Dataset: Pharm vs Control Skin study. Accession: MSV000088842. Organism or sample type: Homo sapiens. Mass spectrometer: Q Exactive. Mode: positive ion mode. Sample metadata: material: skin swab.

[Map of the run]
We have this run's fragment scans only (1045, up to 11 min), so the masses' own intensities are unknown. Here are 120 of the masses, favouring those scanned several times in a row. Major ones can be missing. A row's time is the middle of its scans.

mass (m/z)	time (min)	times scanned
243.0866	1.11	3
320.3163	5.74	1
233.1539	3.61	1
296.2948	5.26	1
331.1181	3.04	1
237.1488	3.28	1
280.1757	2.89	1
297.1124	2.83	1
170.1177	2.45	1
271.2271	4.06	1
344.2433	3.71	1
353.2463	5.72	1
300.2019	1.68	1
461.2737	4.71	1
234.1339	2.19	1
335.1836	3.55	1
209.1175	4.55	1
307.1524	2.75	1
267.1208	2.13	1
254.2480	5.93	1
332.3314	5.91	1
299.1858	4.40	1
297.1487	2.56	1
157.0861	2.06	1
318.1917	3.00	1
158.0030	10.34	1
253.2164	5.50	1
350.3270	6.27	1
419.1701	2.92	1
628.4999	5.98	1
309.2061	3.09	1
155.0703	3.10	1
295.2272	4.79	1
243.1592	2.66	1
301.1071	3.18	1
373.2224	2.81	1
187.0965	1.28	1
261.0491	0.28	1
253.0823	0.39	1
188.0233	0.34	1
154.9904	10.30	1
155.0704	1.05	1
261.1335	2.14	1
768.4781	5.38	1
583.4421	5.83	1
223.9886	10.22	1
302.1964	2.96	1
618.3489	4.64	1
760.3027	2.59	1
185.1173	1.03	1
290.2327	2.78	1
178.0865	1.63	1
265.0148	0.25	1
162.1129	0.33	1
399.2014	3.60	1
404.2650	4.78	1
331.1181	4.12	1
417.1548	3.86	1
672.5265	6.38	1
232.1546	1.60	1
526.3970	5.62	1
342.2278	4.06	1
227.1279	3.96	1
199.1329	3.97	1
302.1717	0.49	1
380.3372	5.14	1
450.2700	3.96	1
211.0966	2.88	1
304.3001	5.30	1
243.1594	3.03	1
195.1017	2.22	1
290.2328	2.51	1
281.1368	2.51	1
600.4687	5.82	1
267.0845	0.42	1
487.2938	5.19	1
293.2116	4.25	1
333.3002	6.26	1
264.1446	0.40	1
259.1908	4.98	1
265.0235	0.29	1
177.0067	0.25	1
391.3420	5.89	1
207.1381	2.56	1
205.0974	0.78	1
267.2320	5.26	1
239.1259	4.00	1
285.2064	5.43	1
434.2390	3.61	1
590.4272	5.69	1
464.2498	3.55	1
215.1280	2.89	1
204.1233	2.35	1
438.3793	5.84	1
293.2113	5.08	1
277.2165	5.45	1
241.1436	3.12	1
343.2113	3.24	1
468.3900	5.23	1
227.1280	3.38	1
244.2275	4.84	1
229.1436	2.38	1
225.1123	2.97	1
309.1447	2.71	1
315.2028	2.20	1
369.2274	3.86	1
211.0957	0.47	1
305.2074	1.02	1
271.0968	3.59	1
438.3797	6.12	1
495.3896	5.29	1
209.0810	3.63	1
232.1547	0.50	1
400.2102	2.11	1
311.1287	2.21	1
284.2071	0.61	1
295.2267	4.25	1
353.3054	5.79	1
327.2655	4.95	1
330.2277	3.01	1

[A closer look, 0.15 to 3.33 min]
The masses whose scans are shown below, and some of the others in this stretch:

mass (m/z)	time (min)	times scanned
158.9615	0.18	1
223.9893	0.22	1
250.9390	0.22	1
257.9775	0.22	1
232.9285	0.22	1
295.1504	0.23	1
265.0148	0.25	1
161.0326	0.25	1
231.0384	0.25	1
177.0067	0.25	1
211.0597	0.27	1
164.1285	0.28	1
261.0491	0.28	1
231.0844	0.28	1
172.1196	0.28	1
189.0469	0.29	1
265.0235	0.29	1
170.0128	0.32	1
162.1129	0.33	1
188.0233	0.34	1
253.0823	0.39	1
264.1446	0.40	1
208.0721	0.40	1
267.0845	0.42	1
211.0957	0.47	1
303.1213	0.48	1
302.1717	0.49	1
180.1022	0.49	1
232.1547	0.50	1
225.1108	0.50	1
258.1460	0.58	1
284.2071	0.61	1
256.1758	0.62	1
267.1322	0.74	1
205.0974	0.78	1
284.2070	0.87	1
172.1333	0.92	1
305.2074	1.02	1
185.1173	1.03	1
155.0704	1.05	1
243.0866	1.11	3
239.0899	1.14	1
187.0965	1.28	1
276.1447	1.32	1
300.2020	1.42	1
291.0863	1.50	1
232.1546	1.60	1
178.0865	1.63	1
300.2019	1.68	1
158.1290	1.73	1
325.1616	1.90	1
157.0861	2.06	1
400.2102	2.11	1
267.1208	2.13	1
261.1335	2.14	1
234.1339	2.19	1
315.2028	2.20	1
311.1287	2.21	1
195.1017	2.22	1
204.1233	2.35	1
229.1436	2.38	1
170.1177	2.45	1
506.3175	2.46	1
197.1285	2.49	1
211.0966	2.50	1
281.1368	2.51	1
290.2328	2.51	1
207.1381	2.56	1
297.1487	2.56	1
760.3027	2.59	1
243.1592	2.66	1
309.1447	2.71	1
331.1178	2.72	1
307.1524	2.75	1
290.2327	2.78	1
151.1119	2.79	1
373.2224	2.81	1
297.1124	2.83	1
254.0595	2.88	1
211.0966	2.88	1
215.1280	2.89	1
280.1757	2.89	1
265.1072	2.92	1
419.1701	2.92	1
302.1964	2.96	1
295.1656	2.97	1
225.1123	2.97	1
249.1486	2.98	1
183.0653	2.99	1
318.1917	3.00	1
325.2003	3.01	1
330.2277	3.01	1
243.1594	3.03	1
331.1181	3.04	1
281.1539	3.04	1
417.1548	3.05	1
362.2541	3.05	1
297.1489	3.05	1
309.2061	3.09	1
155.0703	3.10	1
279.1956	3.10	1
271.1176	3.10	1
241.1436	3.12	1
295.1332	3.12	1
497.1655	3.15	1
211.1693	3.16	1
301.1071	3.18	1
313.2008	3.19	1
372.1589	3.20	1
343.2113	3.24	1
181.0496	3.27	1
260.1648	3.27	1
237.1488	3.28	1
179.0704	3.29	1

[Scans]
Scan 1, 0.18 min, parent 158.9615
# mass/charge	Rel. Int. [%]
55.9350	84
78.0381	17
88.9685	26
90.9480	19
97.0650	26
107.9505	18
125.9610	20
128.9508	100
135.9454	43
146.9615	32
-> Reads as salt cluster ion.

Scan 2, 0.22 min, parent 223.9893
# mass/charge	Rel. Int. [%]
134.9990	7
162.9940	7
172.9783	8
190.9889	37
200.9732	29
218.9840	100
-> Reads as metal adduct ion.

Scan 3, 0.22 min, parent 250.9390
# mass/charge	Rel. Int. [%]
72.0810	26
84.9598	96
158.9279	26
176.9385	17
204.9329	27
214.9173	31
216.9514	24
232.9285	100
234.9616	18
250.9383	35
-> Reads as inorganic or metal-containing ion.

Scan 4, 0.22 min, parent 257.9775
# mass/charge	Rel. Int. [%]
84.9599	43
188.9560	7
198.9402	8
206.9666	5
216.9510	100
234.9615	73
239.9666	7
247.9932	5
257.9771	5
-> Reads as inorganic or metal-containing ion.

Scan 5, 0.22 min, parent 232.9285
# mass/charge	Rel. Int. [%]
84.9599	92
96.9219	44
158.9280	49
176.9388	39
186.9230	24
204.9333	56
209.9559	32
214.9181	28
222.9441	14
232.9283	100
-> Reads as inorganic or metal-containing ion.

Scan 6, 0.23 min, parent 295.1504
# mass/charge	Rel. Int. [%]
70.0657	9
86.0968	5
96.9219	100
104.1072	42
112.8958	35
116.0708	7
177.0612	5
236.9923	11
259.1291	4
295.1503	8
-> Tentative composition C11H23N2O7+. A better scan would help confirm this. Some main peaks are unassigned, so the spectrum may be mixed.

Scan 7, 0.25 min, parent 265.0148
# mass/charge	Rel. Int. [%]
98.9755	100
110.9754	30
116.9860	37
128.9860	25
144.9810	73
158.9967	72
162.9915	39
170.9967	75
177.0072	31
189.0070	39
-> Likely calcium adduct ion: CaC12H10O3Na+.

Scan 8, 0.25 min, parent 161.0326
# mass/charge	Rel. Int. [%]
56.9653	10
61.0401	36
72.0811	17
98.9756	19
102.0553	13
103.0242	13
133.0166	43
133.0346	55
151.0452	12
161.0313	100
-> No annotation.

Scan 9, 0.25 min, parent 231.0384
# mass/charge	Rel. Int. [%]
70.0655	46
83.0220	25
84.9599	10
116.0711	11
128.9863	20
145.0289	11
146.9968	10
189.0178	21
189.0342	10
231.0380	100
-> Not annotated.

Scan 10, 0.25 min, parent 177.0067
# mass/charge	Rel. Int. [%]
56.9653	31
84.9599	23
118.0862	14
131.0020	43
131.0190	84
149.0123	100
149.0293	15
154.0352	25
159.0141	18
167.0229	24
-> Likely calcium adduct ion: CaC4H9O5+. A better scan would help confirm this.

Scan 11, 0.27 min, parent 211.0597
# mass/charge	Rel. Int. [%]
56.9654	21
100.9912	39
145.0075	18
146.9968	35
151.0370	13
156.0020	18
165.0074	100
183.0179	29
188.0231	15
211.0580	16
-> No annotation.

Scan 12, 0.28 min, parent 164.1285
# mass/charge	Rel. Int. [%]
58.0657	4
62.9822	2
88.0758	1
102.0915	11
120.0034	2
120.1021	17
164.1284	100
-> Likely tris(2-hydroxyethyl)-methylazanium, C[N+](CCO)(CCO)CCO (C7H18NO3, [M]+).
Peak formulas, by exact mass:
58.0657 C3H8N+ loss of C4H10O3
88.0758 C4H10NO+ loss of C3H8O2
102.0915 C5H12NO+ loss of C2H6O2
120.1021 C5H14NO2+ loss of C2H4O
164.1284 C7H18NO3+ (precursor)
Structure candidates for C7H18NO3 [M]+, most likely first:
tris(2-hydroxyethyl)-methylazanium, C[N+](CCO)(CCO)CCO (0.73)
none of these (0.27)

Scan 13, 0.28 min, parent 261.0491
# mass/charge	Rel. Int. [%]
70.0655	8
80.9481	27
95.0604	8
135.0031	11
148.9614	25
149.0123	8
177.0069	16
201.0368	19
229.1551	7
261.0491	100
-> Fragments with one fitting formula: 95.0604 C5H7N2+, 70.0655 C4H8N+.

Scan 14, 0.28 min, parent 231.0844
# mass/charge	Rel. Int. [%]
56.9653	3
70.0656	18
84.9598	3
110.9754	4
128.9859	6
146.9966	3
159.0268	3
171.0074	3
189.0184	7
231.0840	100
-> Fragments with one fitting formula: 70.0656 C4H8N+.

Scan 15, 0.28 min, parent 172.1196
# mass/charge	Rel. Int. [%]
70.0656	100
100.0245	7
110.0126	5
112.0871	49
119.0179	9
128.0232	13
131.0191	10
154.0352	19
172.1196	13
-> Ion C6H14N5O+, likely [M+H]+ of C6H13N5O; structure open. A better scan would help confirm this.
Peak formulas, by exact mass:
70.0656 C4H8N+ loss of C2H6N4O
112.0871 C5H10N3+ loss of CH4N2O
172.1196 C6H14N5O+ (precursor)

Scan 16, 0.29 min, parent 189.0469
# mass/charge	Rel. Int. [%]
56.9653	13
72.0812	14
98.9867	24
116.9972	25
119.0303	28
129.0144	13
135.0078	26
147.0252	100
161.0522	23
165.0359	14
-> Neutral losses: CO to 161.0522.

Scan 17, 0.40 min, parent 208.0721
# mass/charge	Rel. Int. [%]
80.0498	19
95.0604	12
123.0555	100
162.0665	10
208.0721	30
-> Ion C9H10N3O3+, likely [M+H]+ of C9H9N3O3; structure open.
Peak formulas, by exact mass:
80.0498 C5H6N+ loss of C4H4N2O3
95.0604 C5H7N2+ loss of C4H3NO3
123.0555 C6H7N2O+ loss of C3H3NO2
162.0665 C8H8N3O+ loss of CH2O2
208.0721 C9H10N3O3+ (precursor)
Structure candidates for C9H9N3O3 [M+H]+, most likely first:
Isoniazid pyruvate, CC(=NNC(=O)c1ccncc1)C(=O)O (0.46)
O=C(O)CC=NNC(=O)c1ccncc1 (in silico) (0.03)
none of these (0.51)

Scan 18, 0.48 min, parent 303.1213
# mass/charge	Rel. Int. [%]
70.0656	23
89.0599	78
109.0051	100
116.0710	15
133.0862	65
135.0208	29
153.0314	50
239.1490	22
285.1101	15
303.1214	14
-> Formula candidates: C11H20N4O4P+ 0.55. The first would be C11H19N4O4P as [M+H]+. Assuming C11H20N4O4P+: peaks explained: 153.0314 C4H10O4P+, 135.0208 C4H8O3P+, 109.0051 C2H6O3P+, 70.0656 C4H8N+. Neutral losses: H2O to 285.1101.

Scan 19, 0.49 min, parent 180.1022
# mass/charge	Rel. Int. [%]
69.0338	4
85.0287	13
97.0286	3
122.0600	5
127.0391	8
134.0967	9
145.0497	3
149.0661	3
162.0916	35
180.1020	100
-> Ion C10H14NO2+, likely [M+H]+ of C10H13NO2; structure open.
Peak formulas, by exact mass:
69.0338 C4H5O+ loss of C6H9NO
85.0287 C4H5O2+ loss of C6H9N
97.0286 C5H5O2+ loss of C5H9N
122.0600 C7H8NO+ loss of C3H6O
134.0967 C9H12N+ loss of CH2O2
162.0916 C10H12NO+ loss of H2O
180.1020 C10H14NO2+ (precursor)

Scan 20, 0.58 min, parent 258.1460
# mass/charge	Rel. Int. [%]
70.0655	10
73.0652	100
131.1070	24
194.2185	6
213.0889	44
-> Neutral losses: C2H7N to 213.0889. Fragments with one fitting formula: 131.1070 C7H15O2+, 73.0652 C4H9O+, 70.0655 C4H8N+.

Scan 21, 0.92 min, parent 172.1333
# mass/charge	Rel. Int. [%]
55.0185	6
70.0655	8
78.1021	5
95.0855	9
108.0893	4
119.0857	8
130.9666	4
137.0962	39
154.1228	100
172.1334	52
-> Level 2: gabapentin | C9H17NO2 | [M+H]+ | NCC1(CC(=O)O)CCCCC1.
Peak formulas, by exact mass:
55.0185 C3H3O+ loss of C6H15NO
95.0855 C7H11+ loss of C2H7NO2
119.0857 C9H11+ loss of 2 H2O + NH3
137.0962 C9H13O+ loss of H2O + NH3
154.1228 C9H16NO+ loss of H2O
172.1334 C9H18NO2+ (precursor)

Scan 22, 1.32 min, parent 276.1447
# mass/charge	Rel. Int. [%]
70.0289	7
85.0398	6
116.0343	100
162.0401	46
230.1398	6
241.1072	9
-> Ion C12H22NO6+, likely [M+H]+ of C12H21NO6; structure open. Class: Carboxylic acids and derivatives.
Peak formulas, by exact mass:
70.0289 C3H4NO+
116.0343 C4H6NO3+ loss of C8H16O3
162.0401 C5H8NO5+ loss of C7H14O
230.1398 C11H20NO4+ loss of CH2O2
241.1072 C12H17O5+ loss of H2O + NH3

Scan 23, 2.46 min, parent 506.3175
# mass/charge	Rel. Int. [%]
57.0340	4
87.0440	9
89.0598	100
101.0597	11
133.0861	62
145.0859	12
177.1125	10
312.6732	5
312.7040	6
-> Ion C21H48NO12+, likely [M+NH4]+ of C21H44O12; structure open.
Peak formulas, by exact mass:
57.0340 C3H5O+
87.0440 C4H7O2+
89.0598 C4H9O2+
101.0597 C5H9O2+
133.0861 C6H13O3+
145.0859 C7H13O3+
177.1125 C8H17O4+
Structure candidates for C21H44O12 [M+NH4]+, most likely first:
OCCOCCOCCOCCOCCOCC(O)COCCOCCOCCOCCO (in silico) (0.06)
OCCOCCOCCOCCOCCOCCOCC(O)COCCOCCOCCO (in silico) (0.06)
none of these (0.88)

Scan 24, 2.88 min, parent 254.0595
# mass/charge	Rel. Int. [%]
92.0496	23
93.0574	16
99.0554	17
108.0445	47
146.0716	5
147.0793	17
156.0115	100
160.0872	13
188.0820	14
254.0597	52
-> Ion C10H12N3O3S+, likely [M+H]+ of C10H11N3O3S; structure open.
Peak formulas, by exact mass:
92.0496 C6H6N+ loss of C4H6N2O3S
93.0574 C6H7N+•
99.0554 C4H7N2O+ loss of C6H5NO2S
108.0445 C6H6NO+ loss of C4H6N2O2S
146.0716 C8H8N3+ loss of C2H4O3S
147.0793 C8H9N3+•
156.0115 C6H6NO2S+ loss of C4H6N2O
160.0872 C9H10N3+ loss of CH2O3S
188.0820 C10H10N3O+ loss of H2O2S
254.0597 C10H12N3O3S+ (precursor)

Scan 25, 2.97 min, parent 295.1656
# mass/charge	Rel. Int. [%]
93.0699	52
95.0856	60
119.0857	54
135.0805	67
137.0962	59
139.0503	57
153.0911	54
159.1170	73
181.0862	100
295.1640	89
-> Tentative composition C15H23N2O4+.
Peak formulas, by exact mass:
93.0699 C7H9+
95.0856 C7H11+
119.0857 C9H11+ loss of C6H12N2O4
135.0805 C9H11O+ loss of C6H12N2O3
137.0962 C9H13O+ loss of C6H10N2O3
139.0503 C6H7N2O2+ loss of C9H16O2
153.0911 C9H13O2+ loss of C6H10N2O2
159.1170 C12H15+ loss of C3H8N2O4
181.0862 C10H13O3+ loss of C5H10N2O
295.1640 C15H23N2O4+ (precursor)

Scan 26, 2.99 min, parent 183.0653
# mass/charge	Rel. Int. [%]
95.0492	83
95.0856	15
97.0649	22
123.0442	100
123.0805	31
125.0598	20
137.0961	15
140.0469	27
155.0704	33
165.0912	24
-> Likely Syringaldehyde, COc1cc(C=O)cc(OC)c1O (C9H10O4, [M+H]+).
Peak formulas, by exact mass:
95.0492 C6H7O+ loss of C3H4O3
95.0856 C7H11+ loss of C2O4
97.0649 C6H9O+ loss of C3H2O3
123.0442 C7H7O2+ loss of C2H4O2
125.0598 C7H9O2+ loss of C2H2O2
140.0469 C7H8O3+•
155.0704 C8H11O3+ loss of CO
Structure candidates for C9H10O4 [M+H]+, most likely first:
Syringaldehyde, COc1cc(C=O)cc(OC)c1O (0.73)
none of these (0.27)

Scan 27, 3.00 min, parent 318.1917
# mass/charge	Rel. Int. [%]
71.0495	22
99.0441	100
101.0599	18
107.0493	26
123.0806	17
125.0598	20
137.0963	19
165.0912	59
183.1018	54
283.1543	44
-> Ion C15H28NO6+, likely [M+NH4]+ of C15H24O6; structure open.
Peak formulas, by exact mass:
71.0495 C4H7O+
99.0441 C5H7O2+
101.0599 C5H9O2+
107.0493 C7H7O+
123.0806 C8H11O+ loss of C7H17NO5
125.0598 C7H9O2+ loss of C8H19NO4
137.0963 C9H13O+ loss of C6H15NO5
165.0912 C10H13O2+
183.1018 C10H15O3+ loss of C5H13NO3
283.1543 C15H23O5+ loss of H2O + NH3

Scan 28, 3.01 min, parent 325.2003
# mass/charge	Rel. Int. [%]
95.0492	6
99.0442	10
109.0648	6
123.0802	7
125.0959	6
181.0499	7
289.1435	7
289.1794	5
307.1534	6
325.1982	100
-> Neutral losses: 2 H2O to 289.1794. Fragments with one fitting formula: 125.0959 C8H13O+, 123.0802 C8H11O+, 109.0648 C7H9O+, 99.0442 C5H7O2+, 95.0492 C6H7O+.

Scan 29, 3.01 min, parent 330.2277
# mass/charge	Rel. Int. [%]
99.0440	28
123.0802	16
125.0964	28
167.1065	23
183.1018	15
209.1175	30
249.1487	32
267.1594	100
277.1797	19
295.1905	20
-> Ion C17H32NO5+, likely [M+NH4]+ of C17H28O5; structure open.
Peak formulas, by exact mass:
99.0440 C5H7O2+
123.0802 C8H11O+
125.0964 C8H13O+
167.1065 C10H15O2+ loss of C7H17NO3
183.1018 C10H15O3+ loss of C7H17NO2
249.1487 C15H21O3+
267.1594 C15H23O4+
277.1797 C17H25O3+ loss of 2 H2O + NH3
295.1905 C17H27O4+ loss of H2O + NH3

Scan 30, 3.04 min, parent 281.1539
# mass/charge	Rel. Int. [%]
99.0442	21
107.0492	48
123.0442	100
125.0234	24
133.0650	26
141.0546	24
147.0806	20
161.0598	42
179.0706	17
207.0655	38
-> Tentative composition C19H21O2+.
Peak formulas, by exact mass:
99.0442 C5H7O2+ loss of C14H14
107.0492 C7H7O+ loss of C12H14O
123.0442 C7H7O2+ loss of C12H14
133.0650 C9H9O+ loss of C10H12O
147.0806 C10H11O+ loss of C9H10O
161.0598 C10H9O2+ loss of C9H12

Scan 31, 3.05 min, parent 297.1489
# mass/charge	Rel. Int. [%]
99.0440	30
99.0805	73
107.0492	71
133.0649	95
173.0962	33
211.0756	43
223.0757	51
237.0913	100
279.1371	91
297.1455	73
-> Fragments with one fitting formula: 107.0492 C7H7O+, 99.0805 C6H11O+, 99.0440 C5H7O2+.

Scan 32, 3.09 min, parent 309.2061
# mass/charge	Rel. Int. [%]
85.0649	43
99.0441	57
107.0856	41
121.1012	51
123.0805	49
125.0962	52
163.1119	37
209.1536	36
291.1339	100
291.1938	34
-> Ion formula C18H29O4+; adduct and structure open.
Peak formulas, by exact mass:
85.0649 C5H9O+
99.0441 C5H7O2+
107.0856 C8H11+
121.1012 C9H13+ loss of C9H16O4
123.0805 C8H11O+ loss of C10H18O3
125.0962 C8H13O+ loss of C10H16O3
163.1119 C11H15O+ loss of C7H14O3
209.1536 C13H21O2+ loss of C5H8O2

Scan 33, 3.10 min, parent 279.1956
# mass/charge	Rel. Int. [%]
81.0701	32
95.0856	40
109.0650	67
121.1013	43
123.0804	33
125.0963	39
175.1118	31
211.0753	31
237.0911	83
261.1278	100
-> Ion formula C17H27O3+; adduct and structure open.
Peak formulas, by exact mass:
81.0701 C6H9+ loss of C11H18O3
95.0856 C7H11+ loss of C10H16O3
109.0650 C7H9O+ loss of C10H18O2
121.1013 C9H13+ loss of C8H14O3
123.0804 C8H11O+ loss of C9H16O2
125.0963 C8H13O+ loss of C9H14O2
175.1118 C12H15O+ loss of C5H12O2

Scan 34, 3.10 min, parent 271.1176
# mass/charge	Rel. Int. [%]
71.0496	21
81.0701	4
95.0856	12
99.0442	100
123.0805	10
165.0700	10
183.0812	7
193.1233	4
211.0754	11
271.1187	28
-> Tentative composition C13H19O6+. Another ion of the same compound would help confirm this.
Peak formulas, by exact mass:
71.0496 C4H7O+
81.0701 C6H9+ loss of C7H10O6
95.0856 C7H11+ loss of C6H8O6
99.0442 C5H7O2+ loss of C8H12O4
123.0805 C8H11O+ loss of C5H8O5
193.1233 C12H17O2+ loss of CH2O4
271.1187 C13H19O6+ (precursor)

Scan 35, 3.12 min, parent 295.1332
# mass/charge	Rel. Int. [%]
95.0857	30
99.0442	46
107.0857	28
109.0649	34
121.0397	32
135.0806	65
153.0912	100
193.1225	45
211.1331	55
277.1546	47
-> Tentative composition C19H19O3+. This spectrum alone may not be enough to confirm it.
Peak formulas, by exact mass:
95.0857 C7H11+
99.0442 C5H7O2+ loss of C14H12O
107.0857 C8H11+ loss of C11H8O3
109.0649 C7H9O+ loss of C12H10O2
135.0806 C9H11O+ loss of C10H8O2
153.0912 C9H13O2+ loss of C10H6O

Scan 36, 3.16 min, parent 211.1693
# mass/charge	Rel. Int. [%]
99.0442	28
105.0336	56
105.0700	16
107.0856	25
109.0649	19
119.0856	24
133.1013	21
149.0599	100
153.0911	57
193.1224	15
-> Ion C13H23O2+, likely [M+H]+ of C13H22O2; structure open.
Peak formulas, by exact mass:
99.0442 C5H7O2+ loss of C8H16
105.0700 C8H9+
107.0856 C8H11+ loss of C5H12O2
109.0649 C7H9O+ loss of C6H14O
133.1013 C10H13+
153.0911 C9H13O2+ loss of C4H10

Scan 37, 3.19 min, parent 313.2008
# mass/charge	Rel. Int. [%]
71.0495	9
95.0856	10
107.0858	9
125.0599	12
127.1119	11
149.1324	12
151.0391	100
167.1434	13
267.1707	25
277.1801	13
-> Ion C17H29O5+, likely [M+H]+ of C17H28O5; structure open.
Peak formulas, by exact mass:
71.0495 C4H7O+
95.0856 C7H11+
107.0858 C8H11+
125.0599 C7H9O2+ loss of C10H20O3
127.1119 C8H15O+ loss of C9H14O4
149.1324 C11H17+ loss of C6H12O5
151.0391 C8H7O3+
167.1434 C11H19O+ loss of C6H10O4
277.1801 C17H25O3+ loss of 2 H2O

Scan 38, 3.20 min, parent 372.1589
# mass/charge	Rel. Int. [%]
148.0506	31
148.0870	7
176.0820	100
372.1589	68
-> Best structure, with high confidence: Trazodone, O=c1n(CCCN2CCN(c3cccc(Cl)c3)CC2)nc2ccccn12 (C19H22ClN5O, [M+H]+). Class: Diazinanes.
Peak formulas, by exact mass:
148.0506 C7H6N3O+
148.0870 C8H10N3+
176.0820 C9H10N3O+ loss of C10H13ClN2
372.1589 C19H23ClN5O+ (precursor)
Structure candidates for C19H22ClN5O [M+H]+, most likely first:
Trazodone, O=c1n(CCCN2CCN(c3cccc(Cl)c3)CC2)nc2ccccn12 (1.00)
none of these (0.00)

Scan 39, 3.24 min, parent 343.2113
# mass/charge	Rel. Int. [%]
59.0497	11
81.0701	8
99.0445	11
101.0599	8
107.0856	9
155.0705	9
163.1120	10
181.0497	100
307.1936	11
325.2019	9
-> Ion C18H31O6+, likely [M+H]+ of C18H30O6; structure open.
Peak formulas, by exact mass:
59.0497 C3H7O+
81.0701 C6H9+
99.0445 C5H7O2+
101.0599 C5H9O2+
107.0856 C8H11+
155.0705 C8H11O3+ loss of C10H20O3
163.1120 C11H15O+ loss of C7H16O5
181.0497 C9H9O4+
325.2019 C18H29O5+ loss of H2O

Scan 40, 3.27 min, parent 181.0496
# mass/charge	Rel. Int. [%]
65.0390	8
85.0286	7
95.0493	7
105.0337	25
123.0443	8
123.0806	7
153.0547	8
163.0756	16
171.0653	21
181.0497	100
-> Tentatively Syringic acid, COc1cc(C(=O)O)cc(OC)c1O (C9H10O5, [M+H-H2O]+).
Peak formulas, by exact mass:
65.0390 C5H5+ loss of C4H4O4
85.0286 C4H5O2+ loss of C5H4O2
95.0493 C6H7O+ loss of C3H2O3
105.0337 C7H5O+ loss of C2H4O3
123.0443 C7H7O2+ loss of C2H2O2
153.0547 C8H9O3+ loss of CO
181.0497 C9H9O4+ (precursor)
Structure candidates for C9H10O5 [M+H-H2O]+, most likely first:
Syringic acid, COc1cc(C(=O)O)cc(OC)c1O (0.53)
3-Hydroxy-4,5-dimethoxybenzoic acid, COc1cc(C(=O)O)cc(O)c1OC (0.03)
none of these (0.44)

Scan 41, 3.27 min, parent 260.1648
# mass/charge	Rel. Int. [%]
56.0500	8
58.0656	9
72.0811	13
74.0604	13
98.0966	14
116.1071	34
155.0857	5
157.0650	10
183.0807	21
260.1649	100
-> Ion C16H22NO2+, likely [M+H]+ of C16H21NO2; structure open. Class: Naphthalenes.
Peak formulas, by exact mass:
56.0500 C3H6N+
58.0656 C3H8N+
72.0811 C4H10N+ loss of C12H12O2
74.0604 C3H8NO+ loss of C13H14O
98.0966 C6H12N+ loss of C10H10O2
116.1071 C6H14NO+ loss of C10H8O
155.0857 C12H11+ loss of C4H11NO2
157.0650 C11H9O+ loss of C5H13NO
183.0807 C13H11O+
260.1649 C16H22NO2+ (precursor)

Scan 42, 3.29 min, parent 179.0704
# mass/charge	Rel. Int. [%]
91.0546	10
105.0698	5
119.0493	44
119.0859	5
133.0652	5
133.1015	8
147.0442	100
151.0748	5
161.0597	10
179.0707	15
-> Tentatively Methyl 4-hydroxycinnamate, COC(=O)C=Cc1ccc(O)cc1 or a related isomer (C10H10O3, [M+H]+).
Peak formulas, by exact mass:
91.0546 C7H7+ loss of C3H4O3
105.0698 C8H9+ loss of C2H2O3
119.0493 C8H7O+ loss of C2H4O2
133.0652 C9H9O+ loss of CH2O2
147.0442 C9H7O2+ loss of CH4O
151.0748 C9H11O2+ loss of CO
161.0597 C10H9O2+ loss of H2O
179.0707 C10H11O3+ (precursor)
Structure candidates for C10H10O3 [M+H]+, most likely first:
Methyl 4-hydroxycinnamate, COC(=O)C=Cc1ccc(O)cc1 (0.39)
Coniferyl aldehyde, COc1cc(C=CC=O)ccc1O (0.07)
none of these (0.54)

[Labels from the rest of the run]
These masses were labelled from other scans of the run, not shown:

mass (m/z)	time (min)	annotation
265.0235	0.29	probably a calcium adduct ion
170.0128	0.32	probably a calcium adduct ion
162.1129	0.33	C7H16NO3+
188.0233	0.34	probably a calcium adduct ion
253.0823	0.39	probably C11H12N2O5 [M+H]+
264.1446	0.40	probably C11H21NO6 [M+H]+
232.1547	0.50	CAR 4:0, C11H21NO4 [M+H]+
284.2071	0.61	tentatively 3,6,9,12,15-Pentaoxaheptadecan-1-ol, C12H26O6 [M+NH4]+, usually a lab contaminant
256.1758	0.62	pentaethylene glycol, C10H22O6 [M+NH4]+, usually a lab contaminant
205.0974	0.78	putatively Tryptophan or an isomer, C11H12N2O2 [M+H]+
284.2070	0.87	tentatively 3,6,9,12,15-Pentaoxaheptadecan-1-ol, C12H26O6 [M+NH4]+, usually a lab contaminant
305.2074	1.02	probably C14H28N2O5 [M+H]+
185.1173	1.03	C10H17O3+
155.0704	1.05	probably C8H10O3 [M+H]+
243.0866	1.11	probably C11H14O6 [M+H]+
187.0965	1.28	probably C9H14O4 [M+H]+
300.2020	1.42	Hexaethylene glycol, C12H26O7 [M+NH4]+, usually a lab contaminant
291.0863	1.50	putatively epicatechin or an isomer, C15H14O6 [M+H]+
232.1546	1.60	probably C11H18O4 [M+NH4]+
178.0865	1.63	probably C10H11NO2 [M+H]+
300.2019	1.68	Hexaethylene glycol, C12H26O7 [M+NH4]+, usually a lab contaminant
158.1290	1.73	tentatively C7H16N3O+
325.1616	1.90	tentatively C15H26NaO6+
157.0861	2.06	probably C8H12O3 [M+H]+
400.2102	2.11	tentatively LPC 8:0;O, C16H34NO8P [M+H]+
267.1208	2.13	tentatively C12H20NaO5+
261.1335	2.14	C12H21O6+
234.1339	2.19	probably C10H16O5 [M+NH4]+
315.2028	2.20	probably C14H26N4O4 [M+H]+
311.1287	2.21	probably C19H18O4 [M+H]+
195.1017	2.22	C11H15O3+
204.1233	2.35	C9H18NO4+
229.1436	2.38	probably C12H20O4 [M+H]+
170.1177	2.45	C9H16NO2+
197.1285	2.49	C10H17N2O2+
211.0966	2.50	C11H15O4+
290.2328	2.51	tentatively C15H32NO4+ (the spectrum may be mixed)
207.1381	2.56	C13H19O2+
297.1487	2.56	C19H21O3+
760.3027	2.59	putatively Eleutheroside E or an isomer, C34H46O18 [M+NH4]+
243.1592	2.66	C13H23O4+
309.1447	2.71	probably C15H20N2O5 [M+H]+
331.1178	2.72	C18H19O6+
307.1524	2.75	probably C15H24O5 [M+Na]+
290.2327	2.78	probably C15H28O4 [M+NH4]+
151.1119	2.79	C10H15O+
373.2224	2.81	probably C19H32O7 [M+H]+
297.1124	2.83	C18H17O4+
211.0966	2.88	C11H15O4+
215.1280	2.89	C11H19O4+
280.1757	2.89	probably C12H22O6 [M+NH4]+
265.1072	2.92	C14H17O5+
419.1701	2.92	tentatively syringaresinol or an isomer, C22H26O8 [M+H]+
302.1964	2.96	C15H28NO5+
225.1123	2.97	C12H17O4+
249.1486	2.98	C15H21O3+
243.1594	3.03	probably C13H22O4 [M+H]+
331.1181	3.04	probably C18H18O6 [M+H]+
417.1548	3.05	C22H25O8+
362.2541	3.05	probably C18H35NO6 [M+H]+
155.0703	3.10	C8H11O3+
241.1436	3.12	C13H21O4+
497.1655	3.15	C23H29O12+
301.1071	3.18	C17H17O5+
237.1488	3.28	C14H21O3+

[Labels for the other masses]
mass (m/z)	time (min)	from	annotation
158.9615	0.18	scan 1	probably a salt cluster ion
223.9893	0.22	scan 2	probably a metal adduct ion
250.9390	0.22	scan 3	probably an inorganic or metal-containing ion
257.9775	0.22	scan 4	probably an inorganic or metal-containing ion
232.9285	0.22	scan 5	probably an inorganic or metal-containing ion
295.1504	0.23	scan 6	tentatively C11H23N2O7+ (the spectrum may be mixed)
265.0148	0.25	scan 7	probably a calcium adduct ion
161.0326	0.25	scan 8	no label
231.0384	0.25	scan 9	no label
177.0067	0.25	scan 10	probably a calcium adduct ion
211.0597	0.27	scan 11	no label
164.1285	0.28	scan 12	likely tris(2-hydroxyethyl)-methylazanium, C7H18NO3 [M]+, usually a lab contaminant
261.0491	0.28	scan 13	no label
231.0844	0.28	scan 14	no label
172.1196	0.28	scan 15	probably C6H13N5O [M+H]+
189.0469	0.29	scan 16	no label
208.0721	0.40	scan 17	probably C9H9N3O3 [M+H]+
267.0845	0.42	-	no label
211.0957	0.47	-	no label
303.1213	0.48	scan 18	no label
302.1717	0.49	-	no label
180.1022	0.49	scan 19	probably C10H13NO2 [M+H]+
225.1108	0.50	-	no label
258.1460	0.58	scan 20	no label
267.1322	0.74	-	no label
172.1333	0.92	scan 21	putatively gabapentin, C9H17NO2 [M+H]+
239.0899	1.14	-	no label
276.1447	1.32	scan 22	probably C12H21NO6 [M+H]+
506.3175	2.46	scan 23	probably C21H44O12 [M+NH4]+
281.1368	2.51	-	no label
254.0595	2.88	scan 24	probably C10H11N3O3S [M+H]+
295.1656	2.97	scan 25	tentatively C15H23N2O4+
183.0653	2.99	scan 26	likely Syringaldehyde, C9H10O4 [M+H]+
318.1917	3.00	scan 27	probably C15H24O6 [M+NH4]+
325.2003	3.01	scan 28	no label
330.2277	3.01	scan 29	probably C17H28O5 [M+NH4]+
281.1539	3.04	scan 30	tentatively C19H21O2+
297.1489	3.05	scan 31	no label
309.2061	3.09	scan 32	C18H29O4+
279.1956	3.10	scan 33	C17H27O3+
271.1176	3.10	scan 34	tentatively C13H19O6+
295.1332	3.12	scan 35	tentatively C19H19O3+
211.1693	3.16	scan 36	probably C13H22O2 [M+H]+
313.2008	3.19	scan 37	probably C17H28O5 [M+H]+
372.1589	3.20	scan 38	Trazodone, C19H22ClN5O [M+H]+
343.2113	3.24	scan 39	probably C18H30O6 [M+H]+
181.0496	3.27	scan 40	tentatively Syringic acid, C9H10O5 [M+H-H2O]+
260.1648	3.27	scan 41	probably C16H21NO2 [M+H]+
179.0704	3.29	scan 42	tentatively Methyl 4-hydroxycinnamate or an isomer, C10H10O3 [M+H]+